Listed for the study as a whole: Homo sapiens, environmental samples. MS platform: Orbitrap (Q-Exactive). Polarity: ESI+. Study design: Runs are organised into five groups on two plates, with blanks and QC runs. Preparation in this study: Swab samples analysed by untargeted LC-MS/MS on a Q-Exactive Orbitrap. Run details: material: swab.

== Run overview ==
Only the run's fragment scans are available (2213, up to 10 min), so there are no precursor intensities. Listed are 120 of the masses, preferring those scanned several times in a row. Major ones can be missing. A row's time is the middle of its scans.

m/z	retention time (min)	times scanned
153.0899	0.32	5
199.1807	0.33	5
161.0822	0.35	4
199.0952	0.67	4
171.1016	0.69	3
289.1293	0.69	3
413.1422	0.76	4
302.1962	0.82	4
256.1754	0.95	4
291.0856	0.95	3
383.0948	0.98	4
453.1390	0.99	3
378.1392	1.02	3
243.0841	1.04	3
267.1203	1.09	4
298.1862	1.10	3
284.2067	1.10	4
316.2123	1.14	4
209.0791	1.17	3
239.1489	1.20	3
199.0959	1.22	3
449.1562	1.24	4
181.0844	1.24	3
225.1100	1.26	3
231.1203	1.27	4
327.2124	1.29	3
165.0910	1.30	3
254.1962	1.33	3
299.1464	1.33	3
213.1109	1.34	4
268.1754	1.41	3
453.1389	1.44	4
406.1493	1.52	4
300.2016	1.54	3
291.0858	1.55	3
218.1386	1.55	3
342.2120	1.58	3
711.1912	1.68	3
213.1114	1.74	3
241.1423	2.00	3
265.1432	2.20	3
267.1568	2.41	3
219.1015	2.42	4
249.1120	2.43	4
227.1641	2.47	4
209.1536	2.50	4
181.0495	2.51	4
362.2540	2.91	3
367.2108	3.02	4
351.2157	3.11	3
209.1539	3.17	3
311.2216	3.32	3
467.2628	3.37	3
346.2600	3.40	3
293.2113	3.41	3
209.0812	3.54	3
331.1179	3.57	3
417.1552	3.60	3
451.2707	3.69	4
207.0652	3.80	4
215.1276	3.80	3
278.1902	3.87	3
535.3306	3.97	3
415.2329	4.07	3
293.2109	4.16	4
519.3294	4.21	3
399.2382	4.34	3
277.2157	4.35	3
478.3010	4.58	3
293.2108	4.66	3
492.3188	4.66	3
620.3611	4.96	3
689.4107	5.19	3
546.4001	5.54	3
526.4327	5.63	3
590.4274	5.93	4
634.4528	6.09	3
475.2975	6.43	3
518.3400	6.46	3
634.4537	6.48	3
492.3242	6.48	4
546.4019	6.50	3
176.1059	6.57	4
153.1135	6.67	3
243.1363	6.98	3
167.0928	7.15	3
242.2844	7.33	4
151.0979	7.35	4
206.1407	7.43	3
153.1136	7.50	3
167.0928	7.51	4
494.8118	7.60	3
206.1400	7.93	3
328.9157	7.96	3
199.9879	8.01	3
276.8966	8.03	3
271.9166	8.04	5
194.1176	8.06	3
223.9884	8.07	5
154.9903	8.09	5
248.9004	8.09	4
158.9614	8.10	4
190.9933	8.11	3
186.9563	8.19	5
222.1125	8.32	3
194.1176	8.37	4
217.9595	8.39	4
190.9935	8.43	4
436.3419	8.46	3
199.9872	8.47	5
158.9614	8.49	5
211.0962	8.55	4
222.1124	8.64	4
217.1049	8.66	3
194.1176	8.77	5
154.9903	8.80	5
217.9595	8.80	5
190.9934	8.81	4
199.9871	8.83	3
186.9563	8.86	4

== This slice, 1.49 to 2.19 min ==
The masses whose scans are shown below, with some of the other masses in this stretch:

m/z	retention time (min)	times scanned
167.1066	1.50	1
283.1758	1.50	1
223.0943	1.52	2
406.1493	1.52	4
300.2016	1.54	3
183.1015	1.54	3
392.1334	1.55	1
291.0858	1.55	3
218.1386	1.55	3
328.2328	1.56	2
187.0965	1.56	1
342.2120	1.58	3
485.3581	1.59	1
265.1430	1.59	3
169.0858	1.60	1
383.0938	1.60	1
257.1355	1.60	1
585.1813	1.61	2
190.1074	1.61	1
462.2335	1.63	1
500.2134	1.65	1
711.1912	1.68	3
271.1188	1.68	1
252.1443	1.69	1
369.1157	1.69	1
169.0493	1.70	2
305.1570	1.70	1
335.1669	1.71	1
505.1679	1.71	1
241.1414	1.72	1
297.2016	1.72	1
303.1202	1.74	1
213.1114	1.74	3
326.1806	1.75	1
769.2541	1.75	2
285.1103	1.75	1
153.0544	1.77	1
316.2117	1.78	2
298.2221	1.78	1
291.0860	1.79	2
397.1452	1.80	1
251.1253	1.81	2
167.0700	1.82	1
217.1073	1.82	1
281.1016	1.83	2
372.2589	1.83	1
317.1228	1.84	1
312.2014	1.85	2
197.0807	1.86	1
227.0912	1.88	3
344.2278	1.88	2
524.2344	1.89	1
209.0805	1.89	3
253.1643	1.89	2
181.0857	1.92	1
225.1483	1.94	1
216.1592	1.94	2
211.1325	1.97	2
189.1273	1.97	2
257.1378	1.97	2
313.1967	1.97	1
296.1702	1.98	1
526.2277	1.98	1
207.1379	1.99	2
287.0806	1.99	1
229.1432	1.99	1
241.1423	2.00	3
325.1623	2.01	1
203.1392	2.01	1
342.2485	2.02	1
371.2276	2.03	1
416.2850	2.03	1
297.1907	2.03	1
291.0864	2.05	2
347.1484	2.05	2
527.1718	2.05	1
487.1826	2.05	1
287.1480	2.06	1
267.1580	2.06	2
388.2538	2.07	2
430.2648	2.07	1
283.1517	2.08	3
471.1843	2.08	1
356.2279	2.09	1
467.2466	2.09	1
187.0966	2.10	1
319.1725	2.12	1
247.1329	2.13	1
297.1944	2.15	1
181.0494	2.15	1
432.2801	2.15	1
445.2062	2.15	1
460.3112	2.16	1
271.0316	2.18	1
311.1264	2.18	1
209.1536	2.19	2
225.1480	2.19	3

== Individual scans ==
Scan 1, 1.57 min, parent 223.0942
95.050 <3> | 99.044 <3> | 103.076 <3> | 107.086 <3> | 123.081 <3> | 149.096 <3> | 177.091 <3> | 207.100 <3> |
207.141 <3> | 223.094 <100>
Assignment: Ion C10H16NaO4+, likely [M+Na]+ of C10H16O4; structure open. (p = 0.84).
Peak formulas, by exact mass: 95.050 C6H7O+; 99.044 C5H7O2+; 103.076 C5H11O2+; 107.086 C8H11+; 149.096 C10H13O+; 223.094 precursor

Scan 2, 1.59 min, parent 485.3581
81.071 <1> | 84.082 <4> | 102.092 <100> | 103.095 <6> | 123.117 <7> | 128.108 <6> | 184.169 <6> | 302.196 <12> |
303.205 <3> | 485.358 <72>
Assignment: Likely CC1(C)CC(OC(=O)CCC(=O)OC2CC(C)(C)N(CCO)C(C)(C)C2)CC(C)(C)N1CCO (C26H48N2O6, [M+H]+). (p = 0.72). Likely class: Piperidines.
Structure candidates for C26H48N2O6 [M+H]+, most likely first: CC1(C)CC(OC(=O)CCC(=O)OC2CC(C)(C)N(CCO)C(C)(C)C2)CC(C)(C)N1CCO, p=72%; CCON1C(C)(C)CC(OC(=O)CCC(=O)OC2CC(C)(C)N(OCC)C(C)(C)C2)CC1(C)C, p=4%; not listed, p=24%
Peak formulas, by exact mass: 102.092 C5H12NO+; 123.117 C9H15+; 128.108 C7H14NO+; 184.169 C11H22NO+ (piece *C1CC(C)(C)N(CCO)C(C)(C)C1); 302.196 C15H28NO5+ (piece *OC(=O)CCC(=O)OC1CC(C)(C)N(CCO)C(C)(C)C1); 485.358 precursor

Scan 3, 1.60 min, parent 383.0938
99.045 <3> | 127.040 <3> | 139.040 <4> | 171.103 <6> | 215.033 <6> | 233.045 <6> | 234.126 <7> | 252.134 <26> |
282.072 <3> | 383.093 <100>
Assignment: Ion formula probably C15H20NaO10+. This scan alone may not settle the call.

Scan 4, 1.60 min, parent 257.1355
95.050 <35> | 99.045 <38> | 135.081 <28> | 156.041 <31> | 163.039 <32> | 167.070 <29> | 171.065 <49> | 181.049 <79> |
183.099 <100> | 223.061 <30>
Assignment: Ion formula probably C11H22NaO5+. This ion alone may not settle the call.

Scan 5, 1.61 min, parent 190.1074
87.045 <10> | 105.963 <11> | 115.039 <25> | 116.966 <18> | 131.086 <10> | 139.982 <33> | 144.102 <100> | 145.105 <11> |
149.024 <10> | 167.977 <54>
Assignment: Ion formula C8H16NO4+; adduct and structure open. Much of the strong signal is not assigned to this ion.

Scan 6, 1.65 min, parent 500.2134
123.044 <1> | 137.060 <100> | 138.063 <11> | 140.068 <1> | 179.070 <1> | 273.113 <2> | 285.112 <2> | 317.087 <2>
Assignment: Ion C23H34NO11+, likely [M+NH4]+ of C23H30O11; structure open. (p = 0.99).
Structure candidates for C23H30O11 [M+NH4]+, most likely first: Hovetrichoside A, COc1cc(C(CO)C(OC2OC(CO)C(O)C(O)C2O)c2ccc(O)c(OC)c2)ccc1O, p=12%; COc1cc(C(CO)C(O)c2ccc(OC3OC(CO)C(O)C(O)C3O)c(OC)c2)ccc1O, p=11%; not listed, p=77%
Peak formulas, by exact mass: 137.060 C8H9O2+

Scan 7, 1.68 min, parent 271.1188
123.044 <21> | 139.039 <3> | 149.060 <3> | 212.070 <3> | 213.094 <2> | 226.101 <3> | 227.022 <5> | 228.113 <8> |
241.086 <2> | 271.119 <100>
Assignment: Losses from the precursor: HNCO to 228.113. Candidate ion formulas, none certain: C14H15N4O2+ 0.73. If right, neutral C14H14N4O2, [M+H]+. Under C14H15N4O2+: fragments: 228.113 C13H14N3O+, 212.070 C13H10NO2+, 149.060 C9H9O2+, 123.044 C7H7O2+. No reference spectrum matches.

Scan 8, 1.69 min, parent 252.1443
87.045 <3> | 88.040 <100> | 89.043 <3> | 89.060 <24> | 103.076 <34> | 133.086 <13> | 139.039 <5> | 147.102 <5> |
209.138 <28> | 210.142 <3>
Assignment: [M+H]+ of C10H21NO6; a weak lead is 2-[2-[2-(2-methoxyethoxy)ethoxy]ethoxy]ethyl carbamate, COCCOCCOCCOCCOC(N)=O or something close to it. (p = 0.51). Likely class: Carboxylic acids and derivatives.
Structure candidates for C10H21NO6 [M+H]+, most likely first: 2-[2-[2-(2-methoxyethoxy)ethoxy]ethoxy]ethyl carbamate, COCCOCCOCCOCCOC(N)=O, p=42%; not listed, p=58%
Peak formulas, by exact mass: 88.040 C3H6NO2+; 89.060 C4H9O2+; 103.076 C5H11O2+; 139.039 C7H7O3+; 147.102 C7H15O3+; 209.138 C9H21O5+

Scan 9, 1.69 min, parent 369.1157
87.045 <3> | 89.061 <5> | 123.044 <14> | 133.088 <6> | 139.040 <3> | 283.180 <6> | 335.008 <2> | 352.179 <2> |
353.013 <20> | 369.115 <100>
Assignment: Small ions: 123.044 C7H7O2+. No formula scored well. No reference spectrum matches.

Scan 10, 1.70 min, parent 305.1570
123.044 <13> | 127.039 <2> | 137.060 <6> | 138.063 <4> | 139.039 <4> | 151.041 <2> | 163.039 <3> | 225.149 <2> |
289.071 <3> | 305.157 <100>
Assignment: Tentatively Hexaethylene glycol, OCCOCCOCCOCCOCCOCCO (C12H26O7, [M+Na]+). This ion alone may not settle the call. (p = 0.65).
Peak formulas, by exact mass: 123.044 C7H7O2+; 127.039 C6H7O3+; 137.060 C8H9O2+; 139.039 C7H7O3+; 305.157 precursor

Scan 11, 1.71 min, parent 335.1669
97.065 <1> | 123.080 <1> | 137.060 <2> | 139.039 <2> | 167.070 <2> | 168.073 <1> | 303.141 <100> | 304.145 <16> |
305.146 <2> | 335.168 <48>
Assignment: Ion formula probably C13H28NaO8+. This ion alone may not settle the call. (p = 0.56).
Peak formulas, by exact mass: 303.141 C12H24NaO7+; 335.168 precursor

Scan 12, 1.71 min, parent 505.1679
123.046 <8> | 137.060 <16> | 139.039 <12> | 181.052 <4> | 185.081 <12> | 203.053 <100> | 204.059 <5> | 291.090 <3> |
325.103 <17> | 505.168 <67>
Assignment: Comes out with scan 6, and the two masses fit one molecule, C23H30O11, as [M+NH4]+ there and [M+Na]+ here. [M+Na]+ of C23H30O11; a weak lead is Hovetrichoside A, COc1cc(C(CO)C(OC2OC(CO)C(O)C(O)C2O)c2ccc(O)c(OC)c2)ccc1O or something close to it. (p = 0.62). Likely class: Stilbenes.
Peak formulas, by exact mass: 137.060 C8H9O2+; 139.039 C7H7O3+; 185.081 C9H13O4+; 203.053 C6H12NaO6+; 505.168 precursor

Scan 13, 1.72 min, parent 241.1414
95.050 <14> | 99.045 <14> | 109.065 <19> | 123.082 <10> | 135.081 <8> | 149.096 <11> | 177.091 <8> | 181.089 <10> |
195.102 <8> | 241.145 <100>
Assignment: No formula scored well. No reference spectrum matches.

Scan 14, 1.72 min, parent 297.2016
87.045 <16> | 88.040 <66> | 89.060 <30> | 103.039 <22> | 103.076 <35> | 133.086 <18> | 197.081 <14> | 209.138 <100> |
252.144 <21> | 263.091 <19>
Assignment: Ion formula probably C12H29N2O6+. (p = 0.65).
Peak formulas, by exact mass: 87.045 C4H7O2+; 88.040 C3H6NO2+; 89.060 C4H9O2+; 103.039 C4H7O3+; 103.076 C5H11O2+; 209.138 C9H21O5+; 252.144 C10H22NO6+

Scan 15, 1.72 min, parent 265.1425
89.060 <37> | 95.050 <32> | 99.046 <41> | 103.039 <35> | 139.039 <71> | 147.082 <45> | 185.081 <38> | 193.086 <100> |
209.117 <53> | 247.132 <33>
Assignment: Losses from the precursor: H2O to 247.132. Small ions: 103.039 C4H7O3+, 95.050 C6H7O+, 89.060 C4H9O2+. Commonly read as 89.060 (polyethylene glycol unit), though other structures fit. No formula scored well. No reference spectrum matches.

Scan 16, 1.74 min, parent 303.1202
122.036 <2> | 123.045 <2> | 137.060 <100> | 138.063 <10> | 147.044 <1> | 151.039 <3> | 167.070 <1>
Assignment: No formula scored well. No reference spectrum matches.

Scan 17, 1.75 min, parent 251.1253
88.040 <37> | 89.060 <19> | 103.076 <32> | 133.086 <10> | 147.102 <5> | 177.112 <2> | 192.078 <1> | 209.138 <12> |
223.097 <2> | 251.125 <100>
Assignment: Ion C12H20NaO4+, likely [M+Na]+ of C12H20O4; structure open. This scan alone may not settle the call. (p = 0.76).
Peak formulas, by exact mass: 89.060 C4H9O2+; 103.076 C5H11O2+; 147.102 C7H15O3+; 177.112 C8H17O4+; 251.125 precursor

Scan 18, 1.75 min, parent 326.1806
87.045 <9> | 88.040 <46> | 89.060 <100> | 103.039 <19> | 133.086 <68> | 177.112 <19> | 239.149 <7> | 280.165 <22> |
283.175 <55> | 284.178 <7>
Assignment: Tentatively NC(=O)OCCOCCOCCOCCOCCOCCO (C13H27NO8, [M+H]+). (p = 0.65).
Structure candidates for C13H27NO8 [M+H]+, most likely first: NC(=O)OCCOCCOCCOCCOCCOCCO, p=65%; not listed, p=35%
Peak formulas, by exact mass: 87.045 C4H7O2+; 88.040 C3H6NO2+; 89.060 C4H9O2+; 103.039 C4H7O3+; 177.112 C8H17O4+; 239.149 C10H23O6+; 283.175 C12H27O7+

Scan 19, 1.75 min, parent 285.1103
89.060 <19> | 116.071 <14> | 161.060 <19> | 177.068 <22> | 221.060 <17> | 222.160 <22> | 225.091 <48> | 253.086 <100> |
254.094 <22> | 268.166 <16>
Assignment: Small ions: 116.071 C5H10NO2+, 89.060 C4H9O2+. Commonly read as 89.060 (polyethylene glycol unit), though other structures fit. No formula scored well. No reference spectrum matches.

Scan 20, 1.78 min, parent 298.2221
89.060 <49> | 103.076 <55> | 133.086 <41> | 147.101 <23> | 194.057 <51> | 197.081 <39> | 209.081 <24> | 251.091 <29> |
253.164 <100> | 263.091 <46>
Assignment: Ion C13H32NO6+, likely [M+NH4]+ of C13H28O6; structure open.

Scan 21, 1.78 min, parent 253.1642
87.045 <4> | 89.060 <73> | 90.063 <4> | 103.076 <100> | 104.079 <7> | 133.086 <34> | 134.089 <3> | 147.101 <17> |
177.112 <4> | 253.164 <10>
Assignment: Ion formula C11H25O6+; adduct and structure open. (p = 1.00). Likely class: Organooxygen compounds.
Peak formulas, by exact mass: 89.060 C4H9O2+; 103.076 C5H11O2+; 147.101 C7H15O3+; 177.112 C8H17O4+; 253.164 precursor

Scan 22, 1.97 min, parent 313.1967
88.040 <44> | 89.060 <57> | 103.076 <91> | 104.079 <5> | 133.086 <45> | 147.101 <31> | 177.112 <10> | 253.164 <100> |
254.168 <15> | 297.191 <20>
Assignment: Ion formula probably C12H29N2O7+. This ion alone may not settle the call. (p = 0.67).
Peak formulas, by exact mass: 88.040 C3H6NO2+; 89.060 C4H9O2+; 103.076 C5H11O2+; 147.101 C7H15O3+; 177.112 C8H17O4+; 253.164 C11H25O6+

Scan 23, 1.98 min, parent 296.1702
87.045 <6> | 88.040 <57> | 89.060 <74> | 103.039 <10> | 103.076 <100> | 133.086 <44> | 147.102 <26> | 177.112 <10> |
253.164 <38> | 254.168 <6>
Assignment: Ion formula C12H26NO7+; adduct and structure open. (p = 0.99).
Peak formulas, by exact mass: 87.045 C4H7O2+; 88.040 C3H6NO2+; 89.060 C4H9O2+; 103.039 C4H7O3+; 103.076 C5H11O2+; 147.102 C7H15O3+; 177.112 C8H17O4+; 253.164 C11H25O6+

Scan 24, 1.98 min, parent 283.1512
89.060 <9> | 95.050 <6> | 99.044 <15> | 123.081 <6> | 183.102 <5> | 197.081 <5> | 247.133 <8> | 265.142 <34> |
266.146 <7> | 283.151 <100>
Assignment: Ion C13H24NaO5+, likely [M+Na]+ of C13H24O5; structure open. This scan alone may not settle the call. (p = 0.78).
Peak formulas, by exact mass: 89.060 C4H9O2+; 95.050 C6H7O+; 99.044 C5H7O2+; 183.102 C10H15O3+; 265.142 C13H22NaO4+; 283.151 precursor

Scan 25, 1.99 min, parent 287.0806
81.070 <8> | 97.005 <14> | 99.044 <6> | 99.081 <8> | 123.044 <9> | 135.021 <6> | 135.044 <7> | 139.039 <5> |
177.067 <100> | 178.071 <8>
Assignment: Ion C9H21O6P2+, likely [M+H]+ of C9H20O6P2; structure open. (p = 0.75).
Structure candidates for C9H20O6P2 [M+H]+, most likely first: CCC1(COP(C)(=O)OC)COP(C)(=O)OC1, p=38%; CCC1(COP(C)(=O)CO)COP(C)(=O)OC1, p=10%; COP1(=O)OC(C)(P(=O)(OC)OC)CC1(C)C, p=5%; not listed, p=47%
Peak formulas, by exact mass: 81.070 C6H9+; 97.005 CH6O3P+; 99.044 C5H7O2+; 99.081 C6H11O+; 123.044 C7H7O2+; 135.021 C4H8O3P+; 135.044 C8H7O2+; 139.039 C7H7O3+; 177.067 C7H14O3P+

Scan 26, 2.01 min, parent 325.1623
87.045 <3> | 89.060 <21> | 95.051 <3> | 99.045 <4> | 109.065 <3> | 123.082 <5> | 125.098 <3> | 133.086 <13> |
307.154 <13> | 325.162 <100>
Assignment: Ion formula probably C15H26NaO6+. (p = 0.56).
Peak formulas, by exact mass: 87.045 C4H7O2+; 89.060 C4H9O2+; 99.045 C5H7O2+; 109.065 C7H9O+; 325.162 precursor

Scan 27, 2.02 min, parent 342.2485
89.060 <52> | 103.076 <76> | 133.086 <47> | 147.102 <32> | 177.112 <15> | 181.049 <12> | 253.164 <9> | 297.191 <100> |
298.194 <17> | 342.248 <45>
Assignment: Ion C15H36NO7+, likely [M+NH4]+ of C15H32O7; structure open. This scan alone may not settle the call. (p = 0.75).
Peak formulas, by exact mass: 89.060 C4H9O2+; 103.076 C5H11O2+; 147.102 C7H15O3+; 177.112 C8H17O4+; 253.164 C11H25O6+; 297.191 C13H29O7+; 342.248 precursor

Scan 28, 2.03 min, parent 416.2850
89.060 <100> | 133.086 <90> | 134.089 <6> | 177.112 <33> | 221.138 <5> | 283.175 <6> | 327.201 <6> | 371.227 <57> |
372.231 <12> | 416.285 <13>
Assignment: Ion C18H42NO9+, likely [M+NH4]+ of C18H38O9; structure open. (p = 0.84). Likely class: Organooxygen compounds.
Structure candidates for C18H38O9 [M+NH4]+, most likely first: 3,6,9,12,15,18,21,24-octaoxahexacosan-1-ol, CCOCCOCCOCCOCCOCCOCCOCCOCCO, p=41%; not listed, p=59%
Peak formulas, by exact mass: 89.060 C4H9O2+; 177.112 C8H17O4+; 221.138 C10H21O5+; 283.175 C12H27O7+; 327.201 C14H31O8+; 371.227 C16H35O9+; 416.285 precursor

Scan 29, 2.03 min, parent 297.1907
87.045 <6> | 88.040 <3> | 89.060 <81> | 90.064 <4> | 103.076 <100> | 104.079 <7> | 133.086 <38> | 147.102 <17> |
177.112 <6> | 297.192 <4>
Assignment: Likely hexaethylene glycol monomethyl ether, COCCOCCOCCOCCOCCOCCO (C13H28O7, [M+H]+). (p = 0.77).
Structure candidates for C13H28O7 [M+H]+, most likely first: hexaethylene glycol monomethyl ether, COCCOCCOCCOCCOCCOCCO, p=77%; not listed, p=23%
Peak formulas, by exact mass: 87.045 C4H7O2+; 89.060 C4H9O2+; 103.076 C5H11O2+ (piece *CCOCCOC); 147.102 C7H15O3+ (piece *CCOCCOCCOC); 177.112 C8H17O4+; 297.192 precursor

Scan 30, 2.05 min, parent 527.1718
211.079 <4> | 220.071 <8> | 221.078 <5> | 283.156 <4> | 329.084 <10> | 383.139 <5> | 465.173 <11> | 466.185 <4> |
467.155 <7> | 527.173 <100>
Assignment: Ion C22H32NaO13+, likely [M+Na]+ of C22H32O13; structure open. (p = 0.80).
Peak formulas, by exact mass: 220.071 C10H13NaO4+•; 221.078 C10H14NaO4+; 329.084 C12H18NaO9+; 465.173 C21H30NaO10+; 527.173 precursor

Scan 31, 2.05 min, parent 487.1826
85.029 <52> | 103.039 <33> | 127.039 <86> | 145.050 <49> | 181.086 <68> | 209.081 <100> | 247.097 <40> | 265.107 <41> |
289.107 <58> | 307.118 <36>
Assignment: Small ions: 127.039 C6H7O3+, 103.039 C4H7O3+, 85.029 C4H5O2+. Candidate ion formulas, none certain: C23H27N4O8+ 0.16. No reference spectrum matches.

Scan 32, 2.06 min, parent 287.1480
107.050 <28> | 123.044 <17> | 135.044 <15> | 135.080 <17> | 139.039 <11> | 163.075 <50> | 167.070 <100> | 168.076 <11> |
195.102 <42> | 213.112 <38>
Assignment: Ion C14H23O6+, likely [M+H]+ of C14H22O6; structure open. (p = 0.88).
Structure candidates for C14H22O6 [M+H]+, most likely first: COc1cc(CCCO)cc(OC)c1OC(CO)CO, p=14%; not listed, p=86%
Peak formulas, by exact mass: 107.050 C7H7O+; 123.044 C7H7O2+; 135.044 C8H7O2+; 139.039 C7H7O3+; 167.070 C9H11O3+; 195.102 C11H15O3+; 213.112 C11H17O4+

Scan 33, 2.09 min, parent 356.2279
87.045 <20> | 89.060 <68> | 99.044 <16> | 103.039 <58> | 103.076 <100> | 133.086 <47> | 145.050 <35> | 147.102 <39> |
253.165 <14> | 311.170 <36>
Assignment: Losses from the precursor: C2H7N to 311.170. Candidate ion formulas, none certain: C15H34NO8+ 0.76. Under C15H34NO8+: fragment formulas: 311.170 C13H27O8+, 253.165 C11H25O6+, 147.102 C7H15O3+, 145.050 C6H9O4+, 103.076 C5H11O2+, 103.039 C4H7O3+, 99.044 C5H7O2+, 89.060 C4H9O2+. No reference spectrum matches.

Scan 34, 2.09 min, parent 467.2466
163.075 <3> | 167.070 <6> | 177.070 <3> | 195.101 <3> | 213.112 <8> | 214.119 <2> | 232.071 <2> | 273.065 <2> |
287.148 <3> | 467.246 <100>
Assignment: Ion C19H40NaO11+, likely [M+Na]+ of C19H40O11; structure open. (p = 0.88). Likely class: Glycerolipids. This ion alone may not settle the call.
Peak formulas, by exact mass: 163.075 C10H11O2+; 167.070 C9H11O3+; 177.070 C14H9+; 195.101 C11H15O3+; 213.112 C11H17O4+; 287.148 C12H24NaO6+; 467.246 precursor

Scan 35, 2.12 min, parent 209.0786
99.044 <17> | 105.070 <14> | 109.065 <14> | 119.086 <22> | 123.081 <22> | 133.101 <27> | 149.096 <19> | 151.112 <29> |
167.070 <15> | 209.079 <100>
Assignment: Small ions: 109.065 C7H9O+, 99.044 C5H7O2+. No formula scored well. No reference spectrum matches.

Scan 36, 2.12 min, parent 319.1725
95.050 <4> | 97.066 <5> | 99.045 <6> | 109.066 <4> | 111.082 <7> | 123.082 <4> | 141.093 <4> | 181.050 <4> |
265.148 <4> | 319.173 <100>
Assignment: Ion formula C13H28NaO7+; adduct and structure open. This ion alone may not settle the call.

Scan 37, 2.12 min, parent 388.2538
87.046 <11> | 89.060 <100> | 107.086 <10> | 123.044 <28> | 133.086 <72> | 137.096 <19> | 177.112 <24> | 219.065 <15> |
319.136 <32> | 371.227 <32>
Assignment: Likely Octaethylene glycol, OCCOCCOCCOCCOCCOCCOCCOCCO (C16H34O9, [M+NH4]+). (p = 0.83).
Structure candidates for C16H34O9 [M+NH4]+, most likely first: Octaethylene glycol, OCCOCCOCCOCCOCCOCCOCCOCCO, p=83%; not listed, p=17%
Peak formulas, by exact mass: 89.060 C4H9O2+ (piece *CCOCCO); 107.086 C8H11+; 123.044 C7H7O2+; 137.096 C9H13O+; 177.112 C8H17O4+ (piece *CCOCCOCCOCCO); 371.227 C16H35O9+

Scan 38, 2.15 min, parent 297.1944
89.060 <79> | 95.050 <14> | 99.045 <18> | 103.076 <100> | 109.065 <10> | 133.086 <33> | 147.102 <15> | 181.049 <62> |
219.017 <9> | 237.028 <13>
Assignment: Small ions: 109.065 C7H9O+, 103.076 C5H11O2+, 95.050 C6H7O+, 89.060 C4H9O2+. Commonly read as 89.060 (polyethylene glycol unit), though other structures fit. No formula scored well. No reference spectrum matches.

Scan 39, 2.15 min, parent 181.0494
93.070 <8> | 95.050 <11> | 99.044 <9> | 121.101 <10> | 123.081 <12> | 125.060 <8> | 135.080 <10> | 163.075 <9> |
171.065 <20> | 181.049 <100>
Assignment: Ion formula C9H9O4+; adduct and structure open.

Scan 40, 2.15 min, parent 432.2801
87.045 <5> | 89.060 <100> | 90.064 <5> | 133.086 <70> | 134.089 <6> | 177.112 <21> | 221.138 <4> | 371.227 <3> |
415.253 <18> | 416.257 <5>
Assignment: Likely Nonaethylene glycol, OCCOCCOCCOCCOCCOCCOCCOCCOCCO (C18H38O10, [M+NH4]+). (p = 0.88). Likely class: Organooxygen compounds.
Structure candidates for C18H38O10 [M+NH4]+, most likely first: Nonaethylene glycol, OCCOCCOCCOCCOCCOCCOCCOCCOCCO, p=88%; not listed, p=12%
Peak formulas, by exact mass: 87.045 C4H7O2+; 89.060 C4H9O2+ (piece *CCOCCO); 177.112 C8H17O4+ (piece *CCOCCOCCOCCO); 221.138 C10H21O5+ (piece *CCOCCOCCOCCOCCO); 415.253 C18H39O10+

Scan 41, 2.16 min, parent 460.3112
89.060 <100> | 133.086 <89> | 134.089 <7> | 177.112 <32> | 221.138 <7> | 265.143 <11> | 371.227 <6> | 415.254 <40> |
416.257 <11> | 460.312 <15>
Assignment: Tentatively PEG-10EO, CCOCCOCCOCCOCCOCCOCCOCCOCCOCCO (C20H42O10, [M+NH4]+). (p = 0.55). Likely class: Organooxygen compounds.
Structure candidates for C20H42O10 [M+NH4]+, most likely first: PEG-10EO, CCOCCOCCOCCOCCOCCOCCOCCOCCOCCO, p=55%; not listed, p=45%
Peak formulas, by exact mass: 89.060 C4H9O2+; 177.112 C8H17O4+; 221.138 C10H21O5+; 371.227 C16H35O9+; 415.254 C18H39O10+; 460.312 precursor

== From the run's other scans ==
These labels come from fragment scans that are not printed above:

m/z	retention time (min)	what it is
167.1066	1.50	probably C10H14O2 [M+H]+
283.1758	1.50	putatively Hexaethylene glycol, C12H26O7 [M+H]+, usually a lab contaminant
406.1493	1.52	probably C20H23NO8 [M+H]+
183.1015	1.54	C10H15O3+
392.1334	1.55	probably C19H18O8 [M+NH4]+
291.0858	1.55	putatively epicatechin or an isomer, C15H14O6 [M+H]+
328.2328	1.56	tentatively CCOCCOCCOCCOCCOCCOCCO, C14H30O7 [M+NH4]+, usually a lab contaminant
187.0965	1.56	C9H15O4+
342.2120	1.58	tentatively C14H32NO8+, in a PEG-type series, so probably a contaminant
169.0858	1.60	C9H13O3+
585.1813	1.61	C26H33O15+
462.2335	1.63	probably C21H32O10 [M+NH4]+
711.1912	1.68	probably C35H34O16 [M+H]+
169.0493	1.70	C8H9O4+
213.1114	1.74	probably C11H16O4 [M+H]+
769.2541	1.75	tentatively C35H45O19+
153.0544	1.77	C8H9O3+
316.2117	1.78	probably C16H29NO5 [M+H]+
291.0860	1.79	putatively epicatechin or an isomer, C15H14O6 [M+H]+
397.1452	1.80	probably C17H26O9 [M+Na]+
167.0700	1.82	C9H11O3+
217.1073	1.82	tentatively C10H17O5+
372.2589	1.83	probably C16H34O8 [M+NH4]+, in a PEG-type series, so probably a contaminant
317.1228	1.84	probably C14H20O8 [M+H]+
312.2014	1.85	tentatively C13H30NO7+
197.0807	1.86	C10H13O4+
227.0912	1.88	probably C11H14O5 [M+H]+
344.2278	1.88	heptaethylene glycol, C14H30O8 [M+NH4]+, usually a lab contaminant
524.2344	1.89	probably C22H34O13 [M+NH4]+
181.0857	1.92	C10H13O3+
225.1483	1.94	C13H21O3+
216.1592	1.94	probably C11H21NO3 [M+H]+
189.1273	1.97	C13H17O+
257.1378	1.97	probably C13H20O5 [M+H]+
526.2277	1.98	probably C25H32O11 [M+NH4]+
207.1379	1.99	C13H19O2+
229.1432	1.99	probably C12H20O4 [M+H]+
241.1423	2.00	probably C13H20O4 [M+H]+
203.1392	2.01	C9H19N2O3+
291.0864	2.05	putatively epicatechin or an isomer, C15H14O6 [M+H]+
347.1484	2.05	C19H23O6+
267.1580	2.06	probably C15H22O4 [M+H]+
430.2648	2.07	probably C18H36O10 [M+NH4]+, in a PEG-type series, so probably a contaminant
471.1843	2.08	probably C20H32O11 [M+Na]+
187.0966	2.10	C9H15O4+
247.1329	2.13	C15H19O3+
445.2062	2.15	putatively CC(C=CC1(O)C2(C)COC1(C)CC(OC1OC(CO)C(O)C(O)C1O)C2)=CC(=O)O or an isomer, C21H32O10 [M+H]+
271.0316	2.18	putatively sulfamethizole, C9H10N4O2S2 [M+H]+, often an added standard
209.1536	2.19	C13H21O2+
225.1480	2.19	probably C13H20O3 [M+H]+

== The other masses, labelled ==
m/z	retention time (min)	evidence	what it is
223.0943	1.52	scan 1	probably C10H16O4 [M+Na]+
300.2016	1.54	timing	probably [M+NH4]+ of the molecule that gives 283.1758 (putatively Hexaethylene glycol), usually a lab contaminant
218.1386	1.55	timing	probably [M+NH4]+ of the molecule that gives 223.0943 (C10H16O4)
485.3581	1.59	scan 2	likely CC1(C)CC(OC(=O)CCC(=O)OC2CC(C)(C)N(CCO)C(C)(C)C2)CC(C)(C)N1CCO, C26H48N2O6 [M+H]+, usually a lab contaminant
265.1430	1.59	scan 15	no label
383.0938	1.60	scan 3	tentatively C15H20NaO10+
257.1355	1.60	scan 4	tentatively C11H22NaO5+
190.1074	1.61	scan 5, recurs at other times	probably C8H16NO4+ (the spectrum may be mixed) (perhaps background, or a peak's tail)
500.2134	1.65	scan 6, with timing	probably [M+NH4]+ of the molecule that gives 505.1679 (tentatively Hovetrichoside A or an isomer)
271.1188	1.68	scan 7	no label
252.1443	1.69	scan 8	tentatively 2-[2-[2-(2-methoxyethoxy)ethoxy]ethoxy]ethyl carbamate or an isomer, C10H21NO6 [M+H]+, usually a lab contaminant
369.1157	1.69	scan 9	no label
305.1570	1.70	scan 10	tentatively Hexaethylene glycol, C12H26O7 [M+Na]+, usually a lab contaminant
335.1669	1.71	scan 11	tentatively C13H28NaO8+
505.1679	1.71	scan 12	tentatively Hovetrichoside A or an isomer, C23H30O11 [M+Na]+
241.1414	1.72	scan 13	no label
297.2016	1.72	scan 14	tentatively C12H29N2O6+
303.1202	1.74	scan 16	no label
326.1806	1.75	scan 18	tentatively NC(=O)OCCOCCOCCOCCOCCOCCO, C13H27NO8 [M+H]+, usually a lab contaminant
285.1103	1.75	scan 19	no label
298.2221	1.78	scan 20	probably C13H28O6 [M+NH4]+
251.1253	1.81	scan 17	probably C12H20O4 [M+Na]+
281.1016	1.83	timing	probably [M+H-2H2O]+ of the molecule that gives 317.1228 (C14H20O8)
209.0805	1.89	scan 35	no label
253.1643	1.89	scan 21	C11H25O6+
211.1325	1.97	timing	probably [M+H-H2O]+ of the molecule that gives 229.1432 (C12H20O4)
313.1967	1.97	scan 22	tentatively C12H29N2O7+
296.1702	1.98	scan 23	C12H26NO7+
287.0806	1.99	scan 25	probably C9H20O6P2 [M+H]+
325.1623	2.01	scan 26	tentatively C15H26NaO6+
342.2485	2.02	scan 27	probably C15H32O7 [M+NH4]+
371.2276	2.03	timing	probably [M+H]+ of the molecule that gives 388.2538 (likely Octaethylene glycol), usually a lab contaminant
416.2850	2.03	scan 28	probably C18H38O9 [M+NH4]+, in a PEG-type series, so probably a contaminant
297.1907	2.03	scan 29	likely hexaethylene glycol monomethyl ether, C13H28O7 [M+H]+, usually a lab contaminant
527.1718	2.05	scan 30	probably C22H32O13 [M+Na]+
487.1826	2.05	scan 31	no label
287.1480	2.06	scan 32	probably C14H22O6 [M+H]+
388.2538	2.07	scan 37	likely Octaethylene glycol, C16H34O9 [M+NH4]+, usually a lab contaminant
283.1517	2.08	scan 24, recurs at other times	probably C13H24O5 [M+Na]+ (perhaps background, or a peak's tail)
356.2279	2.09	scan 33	no label
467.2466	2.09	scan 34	probably C19H40O11 [M+Na]+
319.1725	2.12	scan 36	probably C13H28NaO7+
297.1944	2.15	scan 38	no label
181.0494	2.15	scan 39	probably C9H9O4+
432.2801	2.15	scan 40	likely Nonaethylene glycol, C18H38O10 [M+NH4]+, usually a lab contaminant
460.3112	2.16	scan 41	tentatively PEG-10EO, C20H42O10 [M+NH4]+, usually a lab contaminant
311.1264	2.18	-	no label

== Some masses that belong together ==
- At 1.50 min, 2 masses probably come from one molecule, putatively Hexaethylene glycol (C12H26O7), usually a lab contaminant: 283.1758 [M+H]+ and 300.2016 [M+NH4]+.
- At 1.52 min, 2 masses probably come from one molecule, C10H16O4: 223.0943 [M+Na]+ and 218.1386 [M+NH4]+.
- At 1.71 min, 2 masses probably come from one molecule, tentatively Hovetrichoside A or an isomer (C23H30O11): 505.1679 [M+Na]+ and 500.2134 [M+NH4]+.
- At 1.84 min, 2 masses probably come from one molecule, C14H20O8: 317.1228 [M+H]+ and 281.1016 [M+H-2H2O]+.
- At 1.99 min, 2 masses probably come from one molecule, C12H20O4: 229.1432 [M+H]+ and 211.1325 [M+H-H2O]+.
- At 2.07 min, 2 masses probably come from one molecule, likely Octaethylene glycol (C16H34O9), usually a lab contaminant: 388.2538 [M+NH4]+ and 371.2276 [M+H]+.